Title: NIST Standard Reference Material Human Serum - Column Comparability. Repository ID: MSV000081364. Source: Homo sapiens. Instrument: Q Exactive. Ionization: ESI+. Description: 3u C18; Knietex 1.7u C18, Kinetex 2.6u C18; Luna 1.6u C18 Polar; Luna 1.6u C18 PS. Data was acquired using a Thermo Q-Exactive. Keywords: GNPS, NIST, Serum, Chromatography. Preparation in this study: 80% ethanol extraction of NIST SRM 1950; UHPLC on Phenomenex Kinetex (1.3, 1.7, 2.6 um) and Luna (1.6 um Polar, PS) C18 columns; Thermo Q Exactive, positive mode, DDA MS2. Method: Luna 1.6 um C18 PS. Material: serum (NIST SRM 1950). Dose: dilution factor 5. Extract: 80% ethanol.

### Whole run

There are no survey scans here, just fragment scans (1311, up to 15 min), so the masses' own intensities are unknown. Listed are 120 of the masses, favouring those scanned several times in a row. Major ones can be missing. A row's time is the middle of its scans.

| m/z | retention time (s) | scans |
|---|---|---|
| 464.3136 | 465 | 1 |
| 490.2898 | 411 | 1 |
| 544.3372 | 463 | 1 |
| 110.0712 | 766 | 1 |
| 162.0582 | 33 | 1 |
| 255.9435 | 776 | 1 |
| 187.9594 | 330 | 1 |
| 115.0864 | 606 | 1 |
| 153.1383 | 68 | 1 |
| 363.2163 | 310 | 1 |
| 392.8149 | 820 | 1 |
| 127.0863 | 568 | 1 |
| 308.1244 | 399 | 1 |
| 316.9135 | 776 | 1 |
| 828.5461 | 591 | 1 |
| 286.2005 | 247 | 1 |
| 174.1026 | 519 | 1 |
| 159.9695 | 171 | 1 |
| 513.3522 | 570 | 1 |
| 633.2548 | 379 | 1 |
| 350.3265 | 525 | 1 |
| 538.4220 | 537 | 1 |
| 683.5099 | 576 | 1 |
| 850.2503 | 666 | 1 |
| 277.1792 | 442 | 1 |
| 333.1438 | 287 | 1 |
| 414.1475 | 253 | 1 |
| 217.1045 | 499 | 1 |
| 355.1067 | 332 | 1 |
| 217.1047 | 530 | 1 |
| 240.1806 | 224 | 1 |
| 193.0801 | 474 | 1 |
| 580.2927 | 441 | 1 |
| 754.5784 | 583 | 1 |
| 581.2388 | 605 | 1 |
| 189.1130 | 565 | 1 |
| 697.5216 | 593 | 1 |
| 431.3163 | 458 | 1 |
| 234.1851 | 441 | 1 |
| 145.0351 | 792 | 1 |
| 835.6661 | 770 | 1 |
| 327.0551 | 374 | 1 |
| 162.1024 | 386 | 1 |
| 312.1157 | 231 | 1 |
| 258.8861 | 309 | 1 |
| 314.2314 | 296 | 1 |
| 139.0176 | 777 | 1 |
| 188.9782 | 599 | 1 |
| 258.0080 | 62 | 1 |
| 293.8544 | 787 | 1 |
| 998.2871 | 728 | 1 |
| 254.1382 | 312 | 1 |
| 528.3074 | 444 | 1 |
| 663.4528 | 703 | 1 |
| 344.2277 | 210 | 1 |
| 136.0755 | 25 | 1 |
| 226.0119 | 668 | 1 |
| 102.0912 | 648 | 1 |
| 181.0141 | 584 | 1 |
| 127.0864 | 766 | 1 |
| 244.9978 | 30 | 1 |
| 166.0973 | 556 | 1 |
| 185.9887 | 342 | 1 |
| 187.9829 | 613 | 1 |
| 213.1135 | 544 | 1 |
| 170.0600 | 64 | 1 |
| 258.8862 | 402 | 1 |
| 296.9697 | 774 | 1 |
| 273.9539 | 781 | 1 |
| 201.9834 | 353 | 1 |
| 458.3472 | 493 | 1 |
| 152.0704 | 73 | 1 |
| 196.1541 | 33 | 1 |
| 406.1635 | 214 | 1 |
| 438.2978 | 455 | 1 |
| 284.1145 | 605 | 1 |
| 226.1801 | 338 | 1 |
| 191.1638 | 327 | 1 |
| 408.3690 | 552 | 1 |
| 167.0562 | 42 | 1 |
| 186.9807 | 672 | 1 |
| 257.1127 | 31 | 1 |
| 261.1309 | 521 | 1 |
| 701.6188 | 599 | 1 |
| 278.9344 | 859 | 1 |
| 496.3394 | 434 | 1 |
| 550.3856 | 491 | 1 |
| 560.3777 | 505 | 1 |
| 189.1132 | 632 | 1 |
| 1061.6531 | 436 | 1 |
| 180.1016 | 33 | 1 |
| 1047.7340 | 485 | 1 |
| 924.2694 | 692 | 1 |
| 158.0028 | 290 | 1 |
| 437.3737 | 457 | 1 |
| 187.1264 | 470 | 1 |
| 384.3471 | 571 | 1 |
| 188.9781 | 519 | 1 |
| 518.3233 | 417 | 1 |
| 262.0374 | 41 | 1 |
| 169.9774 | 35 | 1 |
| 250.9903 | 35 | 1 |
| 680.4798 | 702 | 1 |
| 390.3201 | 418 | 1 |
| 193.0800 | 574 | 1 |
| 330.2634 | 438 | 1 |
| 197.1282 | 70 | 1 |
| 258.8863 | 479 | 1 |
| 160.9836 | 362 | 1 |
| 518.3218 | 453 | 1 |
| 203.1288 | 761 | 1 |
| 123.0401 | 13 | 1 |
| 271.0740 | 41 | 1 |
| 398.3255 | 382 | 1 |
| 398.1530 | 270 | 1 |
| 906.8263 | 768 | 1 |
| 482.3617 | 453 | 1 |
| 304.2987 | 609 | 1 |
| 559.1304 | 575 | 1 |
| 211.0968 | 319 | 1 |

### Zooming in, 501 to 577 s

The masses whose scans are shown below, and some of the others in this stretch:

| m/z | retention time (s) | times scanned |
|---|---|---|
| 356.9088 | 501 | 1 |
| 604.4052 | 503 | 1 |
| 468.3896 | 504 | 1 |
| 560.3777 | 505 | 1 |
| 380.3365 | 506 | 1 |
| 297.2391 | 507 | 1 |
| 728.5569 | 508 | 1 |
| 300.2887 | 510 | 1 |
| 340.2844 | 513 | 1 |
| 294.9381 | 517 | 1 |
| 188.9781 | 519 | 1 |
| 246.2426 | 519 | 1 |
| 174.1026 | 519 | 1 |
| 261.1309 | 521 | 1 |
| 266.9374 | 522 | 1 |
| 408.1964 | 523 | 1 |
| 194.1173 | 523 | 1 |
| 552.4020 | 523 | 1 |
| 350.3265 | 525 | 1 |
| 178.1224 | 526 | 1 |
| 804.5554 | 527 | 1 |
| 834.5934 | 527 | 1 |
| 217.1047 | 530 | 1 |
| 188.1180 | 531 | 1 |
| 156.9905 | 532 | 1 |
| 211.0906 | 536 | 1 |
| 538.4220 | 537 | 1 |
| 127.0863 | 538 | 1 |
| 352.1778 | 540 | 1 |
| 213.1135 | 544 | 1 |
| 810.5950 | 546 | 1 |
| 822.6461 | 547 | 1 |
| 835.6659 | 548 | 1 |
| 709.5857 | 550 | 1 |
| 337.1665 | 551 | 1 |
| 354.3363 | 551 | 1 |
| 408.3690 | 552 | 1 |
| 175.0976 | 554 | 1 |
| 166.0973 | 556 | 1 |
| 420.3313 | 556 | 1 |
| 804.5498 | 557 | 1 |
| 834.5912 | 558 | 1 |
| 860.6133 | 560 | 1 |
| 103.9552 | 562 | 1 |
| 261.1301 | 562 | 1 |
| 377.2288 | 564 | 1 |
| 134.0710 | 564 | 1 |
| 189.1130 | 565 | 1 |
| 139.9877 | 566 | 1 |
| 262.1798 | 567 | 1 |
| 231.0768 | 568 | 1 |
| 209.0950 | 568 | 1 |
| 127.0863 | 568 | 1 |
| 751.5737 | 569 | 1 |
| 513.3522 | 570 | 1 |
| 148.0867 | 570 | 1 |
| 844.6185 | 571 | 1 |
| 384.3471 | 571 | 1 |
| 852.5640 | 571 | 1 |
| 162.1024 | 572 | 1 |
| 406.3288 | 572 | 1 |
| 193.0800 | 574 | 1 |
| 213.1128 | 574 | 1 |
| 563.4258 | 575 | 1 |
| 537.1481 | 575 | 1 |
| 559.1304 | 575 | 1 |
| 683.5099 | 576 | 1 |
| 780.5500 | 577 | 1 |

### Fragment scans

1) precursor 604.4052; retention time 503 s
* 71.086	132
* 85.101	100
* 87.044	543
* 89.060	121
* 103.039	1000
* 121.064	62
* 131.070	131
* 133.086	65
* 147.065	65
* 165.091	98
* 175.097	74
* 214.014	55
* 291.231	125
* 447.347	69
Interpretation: Ion C31H58NO10+, likely [M+NH4]+ of C31H54O10; structure open. Likely class: Phenol ethers.
Peak formulas, by exact mass:
71.086 C5H11+
85.101 C6H13+
87.044 C4H7O2+
89.060 C4H9O2+
103.039 C4H7O3+
121.064 C8H9O+
131.070 C6H11O3+
133.086 C6H13O3+
147.065 C6H11O4+
165.091 C10H13O2+
175.097 C8H15O4+
291.231 C19H31O2+
447.347 C28H47O4+
Ranked candidates for C31H54O10 [M+NH4]+:
CCCCCCCCCc1ccc(OCCOCCOCCOCCOCCOCCOCCOCC(=O)O)cc1 (0.50)
CCC(C)CCC(CC)c1ccc(OCCOCCOCCOCCOCCOCCOCCOCC(=O)O)cc1 (0.07)
none of these (0.43)

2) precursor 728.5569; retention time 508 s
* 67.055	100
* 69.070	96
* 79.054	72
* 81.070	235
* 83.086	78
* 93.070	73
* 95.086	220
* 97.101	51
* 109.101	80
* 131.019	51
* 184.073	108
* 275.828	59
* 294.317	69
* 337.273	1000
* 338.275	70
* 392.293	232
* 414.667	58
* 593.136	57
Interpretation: The ion is C41H79NO7P+.
Peak formulas, by exact mass:
67.055 C5H7+
69.070 C5H9+
79.054 C6H7+
81.070 C6H9+
83.086 C6H11+
93.070 C7H9+
95.086 C7H11+
97.101 C7H13+
109.101 C8H13+
184.073 C5H15NO4P+
294.317 C20H40N+
337.273 C21H37O3+

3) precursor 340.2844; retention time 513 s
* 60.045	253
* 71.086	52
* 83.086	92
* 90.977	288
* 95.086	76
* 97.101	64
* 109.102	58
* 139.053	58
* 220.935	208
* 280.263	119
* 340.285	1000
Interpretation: Best ion formula, uncertain: C20H38NO3+.
Peak formulas, by exact mass:
60.045 C2H6NO+
71.086 C5H11+
83.086 C6H11+
95.086 C7H11+
97.101 C7H13+
109.102 C8H13+
280.263 C18H34NO+ (C2H4O2 lost)
340.285 precursor
Ranked candidates:
3-[(E)-hexadec-1-enyl]oxolane-2,5-dione, CCCCCCCCCCCCCCC=CC1CC(=O)OC1=O as [M+NH4]+ (0.16)
N-[(E,2S)-1-hydroxy-3-oxooctadec-4-en-2-yl]acetamide, CCCCCCCCCCCCCC=CC(=O)C(CO)NC(C)=O as [M+H]+ (0.08)
[(Z,2S,3R)-2-acetamidohexadec-11-en-3-yl] acetate, CCCCC=CCCCCCCCC(OC(C)=O)C(C)NC(C)=O as [M+H]+ (0.06)
[(2S,3R)-2-acetamidohexadec-15-en-3-yl] acetate, C=CCCCCCCCCCCCC(OC(C)=O)C(C)NC(C)=O as [M+H]+ (0.05)
none of these (0.65)

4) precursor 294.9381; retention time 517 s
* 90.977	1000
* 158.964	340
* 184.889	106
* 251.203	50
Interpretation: Likely salt cluster ion.

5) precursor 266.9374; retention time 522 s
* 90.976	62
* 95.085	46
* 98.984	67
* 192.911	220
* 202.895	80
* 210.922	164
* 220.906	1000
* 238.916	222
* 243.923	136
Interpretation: Likely inorganic or metal-containing ion.

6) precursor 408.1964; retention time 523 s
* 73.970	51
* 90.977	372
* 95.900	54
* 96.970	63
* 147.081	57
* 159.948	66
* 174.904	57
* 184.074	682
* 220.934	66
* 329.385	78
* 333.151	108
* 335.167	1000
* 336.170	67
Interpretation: Candidate ion formulas, none certain: C18H35NO5PS+, score 0.17. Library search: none.

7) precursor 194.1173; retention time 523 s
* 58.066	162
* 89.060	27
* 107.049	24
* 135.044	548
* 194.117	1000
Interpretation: Ion C11H16NO2+, likely [M]+ of C11H16NO2; structure open.
Peak formulas, by exact mass:
58.066 C3H8N+ (C8H8O2 lost)
107.049 C7H7O+ (C4H9NO lost)
135.044 C8H7O2+ (C3H9N lost)
194.117 precursor
Ranked candidates for C11H16NO2 [M]+:
(4-carboxyphenyl)methyl-trimethylazanium, C[N+](C)(C)Cc1ccc(C(=O)O)cc1 (0.56)
(3-carboxyphenyl)methyl-trimethylazanium, C[N+](C)(C)Cc1cccc(C(=O)O)c1 (0.06)
none of these (0.38)

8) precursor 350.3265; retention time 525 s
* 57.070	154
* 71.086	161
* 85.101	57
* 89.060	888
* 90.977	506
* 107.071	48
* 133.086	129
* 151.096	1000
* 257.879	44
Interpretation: Ion C19H44NO4+, likely [M+NH4]+ of C19H40O4; structure open. Likely class: Organooxygen compounds.
Peak formulas, by exact mass:
57.070 C4H9+
71.086 C5H11+
85.101 C6H13+
107.071 C4H11O3+
151.096 C6H15O4+ (C13H29N lost)
Ranked candidates for C19H40O4 [M+NH4]+:
2-[2-(2-tridecoxyethoxy)ethoxy]ethanol, CCCCCCCCCCCCCOCCOCCOCCO (0.50)
2-[2-(2-tridecan-2-yloxyethoxy)ethoxy]ethanol, CCCCCCCCCCCC(C)OCCOCCOCCO (0.09)
none of these (0.41)

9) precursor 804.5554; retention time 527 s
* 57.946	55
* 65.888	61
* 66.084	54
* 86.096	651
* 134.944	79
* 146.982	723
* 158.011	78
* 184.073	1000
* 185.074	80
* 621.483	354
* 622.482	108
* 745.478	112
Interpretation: The ion is C44H80NNaO8P+.
Peak formulas, by exact mass:
86.096 C5H12N+
146.982 C2H5NaO4P+
745.478 C41H71NaO8P+ (C3H9N lost)

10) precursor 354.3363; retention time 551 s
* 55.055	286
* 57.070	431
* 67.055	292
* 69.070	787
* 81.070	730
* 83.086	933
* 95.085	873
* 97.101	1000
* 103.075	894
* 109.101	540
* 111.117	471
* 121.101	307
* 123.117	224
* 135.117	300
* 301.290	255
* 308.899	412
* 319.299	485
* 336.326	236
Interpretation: The ion is C22H44NO2+.
Peak formulas, by exact mass:
55.055 C4H7+
57.070 C4H9+
67.055 C5H7+
69.070 C5H9+
81.070 C6H9+
83.086 C6H11+
95.085 C7H11+
97.101 C7H13+
103.075 C5H11O2+
109.101 C8H13+
111.117 C8H15+
121.101 C9H13+
123.117 C9H15+
135.117 C10H15+
319.299 C22H39O+ (H2O + NH3 lost)
336.326 C22H42NO+ (H2O lost)

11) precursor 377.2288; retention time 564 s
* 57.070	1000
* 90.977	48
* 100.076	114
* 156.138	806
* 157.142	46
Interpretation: Candidate ion formulas, none certain: C17H33N2O7+, score 0.14. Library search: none.

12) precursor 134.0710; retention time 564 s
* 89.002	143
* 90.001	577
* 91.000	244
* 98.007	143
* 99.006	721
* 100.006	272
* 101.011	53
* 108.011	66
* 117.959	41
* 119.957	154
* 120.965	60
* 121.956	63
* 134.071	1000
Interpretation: The ion is C7H8N3+. This scan alone may not settle the call. Much of the strong signal is not assigned to this ion.

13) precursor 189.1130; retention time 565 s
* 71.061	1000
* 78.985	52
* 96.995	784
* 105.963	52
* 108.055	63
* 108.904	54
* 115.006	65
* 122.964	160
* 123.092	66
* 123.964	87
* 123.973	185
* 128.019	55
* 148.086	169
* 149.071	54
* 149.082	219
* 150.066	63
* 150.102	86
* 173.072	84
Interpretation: Ion C10H13N4+, likely [M+H]+ of C10H12N4; structure open. This scan alone may not settle the call.
Peak formulas, by exact mass:
71.061 C3H7N2+ (C7H6N2 lost)
108.055 C5H6N3+ (C5H7N lost)
123.092 C7H11N2+ (C3H2N2 lost)
148.086 C8H10N3+ (C2H3N lost)
149.082 C7H9N4+ (C3H4 lost)
150.102 C8H12N3+ (C2HN lost)
Ranked candidates for C10H12N4 [M+H]+:
2,5,7-trimethylpyrido[2,3-d]pyrimidin-4-amine, Cc1cc(C)c2c(N)nc(C)nc2n1 (0.37)
2,3,6,7-tetramethylpyrazino[2,3-b]pyrazine, Cc1nc2nc(C)c(C)nc2nc1C (0.03)
none of these (0.60)

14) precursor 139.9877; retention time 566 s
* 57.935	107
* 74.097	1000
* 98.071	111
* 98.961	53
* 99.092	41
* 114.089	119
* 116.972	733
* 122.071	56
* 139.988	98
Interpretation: Likely inorganic or metal-containing ion. This scan alone may not settle the call.

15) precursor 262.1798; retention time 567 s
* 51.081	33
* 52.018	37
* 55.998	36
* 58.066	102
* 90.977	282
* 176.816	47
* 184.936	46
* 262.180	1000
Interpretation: Best ion formula, uncertain: C16H24NO2+.

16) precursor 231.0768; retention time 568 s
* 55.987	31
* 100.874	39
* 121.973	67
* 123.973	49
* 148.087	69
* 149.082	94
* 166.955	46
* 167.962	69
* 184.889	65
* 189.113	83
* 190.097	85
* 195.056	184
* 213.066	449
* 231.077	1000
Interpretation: Losses from the precursor: H2O to 213.066, 2 H2O to 195.056. No confident formula. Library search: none.

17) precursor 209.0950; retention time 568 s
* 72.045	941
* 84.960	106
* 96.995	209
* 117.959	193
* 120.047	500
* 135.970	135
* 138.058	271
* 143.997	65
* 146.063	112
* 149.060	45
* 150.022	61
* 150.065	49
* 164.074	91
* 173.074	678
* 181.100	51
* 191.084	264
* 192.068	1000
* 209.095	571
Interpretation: Losses from the precursor: NH3 to 192.068, H2O to 191.084, 2 H2O to 173.074. Candidate ion formulas, none certain: C7H17N2O3S+, score 0.89. Top candidate: [M+H]+ of C7H16N2O3S. Under C7H17N2O3S+: fragment formulas: 192.068 C7H14NO3S+, 191.084 C7H15N2O2S+, 181.100 C6H17N2O2S+, 173.074 C7H13N2OS+, 164.074 C6H14NO2S+, 150.022 C4H8NO3S+, 146.063 C6H12NOS+, 138.058 C4H12NO2S+, 120.047 C4H10NOS+, 96.995 CH5O3S+, 72.045 C3H6NO+. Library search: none.

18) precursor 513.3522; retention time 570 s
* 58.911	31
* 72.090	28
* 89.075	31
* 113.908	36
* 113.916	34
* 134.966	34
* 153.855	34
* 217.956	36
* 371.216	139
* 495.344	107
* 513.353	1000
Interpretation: Candidate ion formulas, none certain: C27H49N2O7+, score 0.75. Top candidate: [M+H]+ of C27H48N2O7. Under C27H49N2O7+: assigned ions: 495.344 C27H47N2O6+, 371.216 C18H31N2O6+. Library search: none.

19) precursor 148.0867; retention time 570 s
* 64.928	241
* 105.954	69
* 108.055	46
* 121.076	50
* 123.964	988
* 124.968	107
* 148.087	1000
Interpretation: Best ion formula, uncertain: C8H10N3+. This scan alone may not settle the call. Much of the strong signal is not assigned to this ion.

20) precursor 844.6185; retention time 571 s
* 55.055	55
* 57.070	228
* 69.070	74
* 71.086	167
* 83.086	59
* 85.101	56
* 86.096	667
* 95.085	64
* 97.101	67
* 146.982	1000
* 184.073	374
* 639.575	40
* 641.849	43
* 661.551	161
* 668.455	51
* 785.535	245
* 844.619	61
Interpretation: Likely the lipid PC O-40:5 (C48H88NO7P, [M+Na]+). Another ion of the same compound would help confirm this.
Peak formulas, by exact mass:
55.055 C4H7+
57.070 C4H9+
69.070 C5H9+
71.086 C5H11+
83.086 C6H11+
85.101 C6H13+
86.096 C5H12N+
95.085 C7H11+
97.101 C7H13+
146.982 C2H5NaO4P+
844.619 precursor

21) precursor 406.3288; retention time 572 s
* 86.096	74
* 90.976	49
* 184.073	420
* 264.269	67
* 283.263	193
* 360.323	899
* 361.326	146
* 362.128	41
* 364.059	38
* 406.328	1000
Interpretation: Losses from the precursor: CH2O2 to 360.323. Candidate ion formulas, none certain: C23H45NNaO3+, score 0.08. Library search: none.

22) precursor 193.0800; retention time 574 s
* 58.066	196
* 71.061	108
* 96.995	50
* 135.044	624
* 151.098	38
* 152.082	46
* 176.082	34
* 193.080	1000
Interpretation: No confident formula. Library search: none.

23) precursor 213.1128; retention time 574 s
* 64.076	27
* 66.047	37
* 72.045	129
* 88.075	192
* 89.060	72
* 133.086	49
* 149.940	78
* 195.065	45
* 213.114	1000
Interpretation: Likely inorganic or metal-containing ion. This scan alone may not settle the call.

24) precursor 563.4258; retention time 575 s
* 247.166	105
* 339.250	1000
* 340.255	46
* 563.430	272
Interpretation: Best ion formula, uncertain: C32H60NaO6+.
Peak formulas, by exact mass:
247.166 C14H24NaO2+
339.250 C18H36NaO4+
563.430 precursor

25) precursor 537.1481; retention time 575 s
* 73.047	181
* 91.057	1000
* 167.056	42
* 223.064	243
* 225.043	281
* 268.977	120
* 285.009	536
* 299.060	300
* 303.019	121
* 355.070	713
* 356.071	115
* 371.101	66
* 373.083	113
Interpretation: Likely siloxane background ion.

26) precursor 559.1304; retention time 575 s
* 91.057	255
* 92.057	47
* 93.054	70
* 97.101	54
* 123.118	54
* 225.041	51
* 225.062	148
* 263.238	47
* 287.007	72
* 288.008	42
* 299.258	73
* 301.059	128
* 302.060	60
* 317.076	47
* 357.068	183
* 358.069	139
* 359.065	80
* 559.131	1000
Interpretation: No confident formula. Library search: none.

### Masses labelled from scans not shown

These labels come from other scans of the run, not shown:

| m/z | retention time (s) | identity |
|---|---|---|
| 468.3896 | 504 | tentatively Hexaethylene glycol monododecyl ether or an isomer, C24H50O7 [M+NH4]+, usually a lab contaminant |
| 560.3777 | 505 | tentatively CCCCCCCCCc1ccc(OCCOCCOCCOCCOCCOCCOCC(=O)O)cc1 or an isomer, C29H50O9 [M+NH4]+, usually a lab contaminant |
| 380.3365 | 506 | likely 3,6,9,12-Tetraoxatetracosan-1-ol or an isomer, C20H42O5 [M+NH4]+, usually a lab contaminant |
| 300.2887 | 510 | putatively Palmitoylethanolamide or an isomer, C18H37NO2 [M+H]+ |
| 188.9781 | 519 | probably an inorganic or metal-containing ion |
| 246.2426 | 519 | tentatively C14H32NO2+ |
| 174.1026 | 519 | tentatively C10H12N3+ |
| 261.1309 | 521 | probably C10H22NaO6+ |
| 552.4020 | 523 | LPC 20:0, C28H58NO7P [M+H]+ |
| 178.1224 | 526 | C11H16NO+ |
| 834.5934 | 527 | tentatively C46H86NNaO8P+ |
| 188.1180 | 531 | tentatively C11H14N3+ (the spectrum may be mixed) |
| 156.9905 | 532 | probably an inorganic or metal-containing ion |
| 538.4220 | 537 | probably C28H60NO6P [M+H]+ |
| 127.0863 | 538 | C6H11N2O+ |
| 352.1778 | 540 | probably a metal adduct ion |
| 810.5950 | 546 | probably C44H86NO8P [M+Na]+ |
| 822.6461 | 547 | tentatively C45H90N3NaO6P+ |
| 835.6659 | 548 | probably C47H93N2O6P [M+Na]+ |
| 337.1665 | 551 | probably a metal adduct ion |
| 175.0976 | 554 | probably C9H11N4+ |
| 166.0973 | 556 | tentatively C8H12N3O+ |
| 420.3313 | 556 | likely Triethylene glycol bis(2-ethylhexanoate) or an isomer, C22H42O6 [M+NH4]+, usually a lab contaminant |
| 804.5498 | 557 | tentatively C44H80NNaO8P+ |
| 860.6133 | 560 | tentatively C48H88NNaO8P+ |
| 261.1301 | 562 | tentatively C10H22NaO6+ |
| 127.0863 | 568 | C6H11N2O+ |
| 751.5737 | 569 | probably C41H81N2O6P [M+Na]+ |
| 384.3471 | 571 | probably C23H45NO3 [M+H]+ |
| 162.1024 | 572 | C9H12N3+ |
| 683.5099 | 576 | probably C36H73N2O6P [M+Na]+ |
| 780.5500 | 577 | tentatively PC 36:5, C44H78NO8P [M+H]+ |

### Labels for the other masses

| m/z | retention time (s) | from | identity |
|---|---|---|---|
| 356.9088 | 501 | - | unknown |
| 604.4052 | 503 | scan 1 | probably C31H54O10 [M+NH4]+ |
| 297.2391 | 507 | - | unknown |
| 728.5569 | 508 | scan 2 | C41H79NO7P+ |
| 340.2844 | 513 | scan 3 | tentatively C20H38NO3+ |
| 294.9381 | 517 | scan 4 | probably a salt cluster ion |
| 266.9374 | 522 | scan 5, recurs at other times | probably an inorganic or metal-containing ion (perhaps background, or a peak's tail) |
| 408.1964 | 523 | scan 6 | unknown |
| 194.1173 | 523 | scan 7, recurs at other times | probably C11H16NO2 [M]+ (perhaps background, or a peak's tail) |
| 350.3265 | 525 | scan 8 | probably C19H40O4 [M+NH4]+ |
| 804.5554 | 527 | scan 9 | C44H80NNaO8P+ |
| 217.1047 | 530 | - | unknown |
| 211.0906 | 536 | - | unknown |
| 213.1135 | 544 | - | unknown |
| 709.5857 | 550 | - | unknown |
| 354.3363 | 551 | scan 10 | C22H44NO2+ |
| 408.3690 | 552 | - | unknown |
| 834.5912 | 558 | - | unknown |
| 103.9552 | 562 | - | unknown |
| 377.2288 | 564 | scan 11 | unknown |
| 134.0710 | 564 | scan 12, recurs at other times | probably C7H8N3+ (the spectrum may be mixed) (perhaps background, or a peak's tail) |
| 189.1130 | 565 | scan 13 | probably C10H12N4 [M+H]+ |
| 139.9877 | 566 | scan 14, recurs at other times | probably an inorganic or metal-containing ion (perhaps background, or a peak's tail) |
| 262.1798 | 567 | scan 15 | tentatively C16H24NO2+ |
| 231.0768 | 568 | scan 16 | unknown |
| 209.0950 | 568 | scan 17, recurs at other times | unknown (perhaps background, or a peak's tail) |
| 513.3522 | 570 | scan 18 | unknown |
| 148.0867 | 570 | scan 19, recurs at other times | tentatively C8H10N3+ (the spectrum may be mixed) (perhaps background, or a peak's tail) |
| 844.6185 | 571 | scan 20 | likely PC O-40:5, C48H88NO7P [M+Na]+ |
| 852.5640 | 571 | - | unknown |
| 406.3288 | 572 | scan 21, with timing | probably [M+Na]+ of the molecule that gives 384.3471 (C23H45NO3) |
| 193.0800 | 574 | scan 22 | unknown |
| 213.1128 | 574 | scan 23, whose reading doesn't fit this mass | unknown |
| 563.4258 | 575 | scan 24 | tentatively C32H60NaO6+ |
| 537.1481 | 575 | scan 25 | probably a siloxane background ion |
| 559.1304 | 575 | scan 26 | unknown |

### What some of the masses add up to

- At 571 s, 2 masses probably come from one molecule, C23H45NO3: 384.3471 [M+H]+ and 406.3288 [M+Na]+.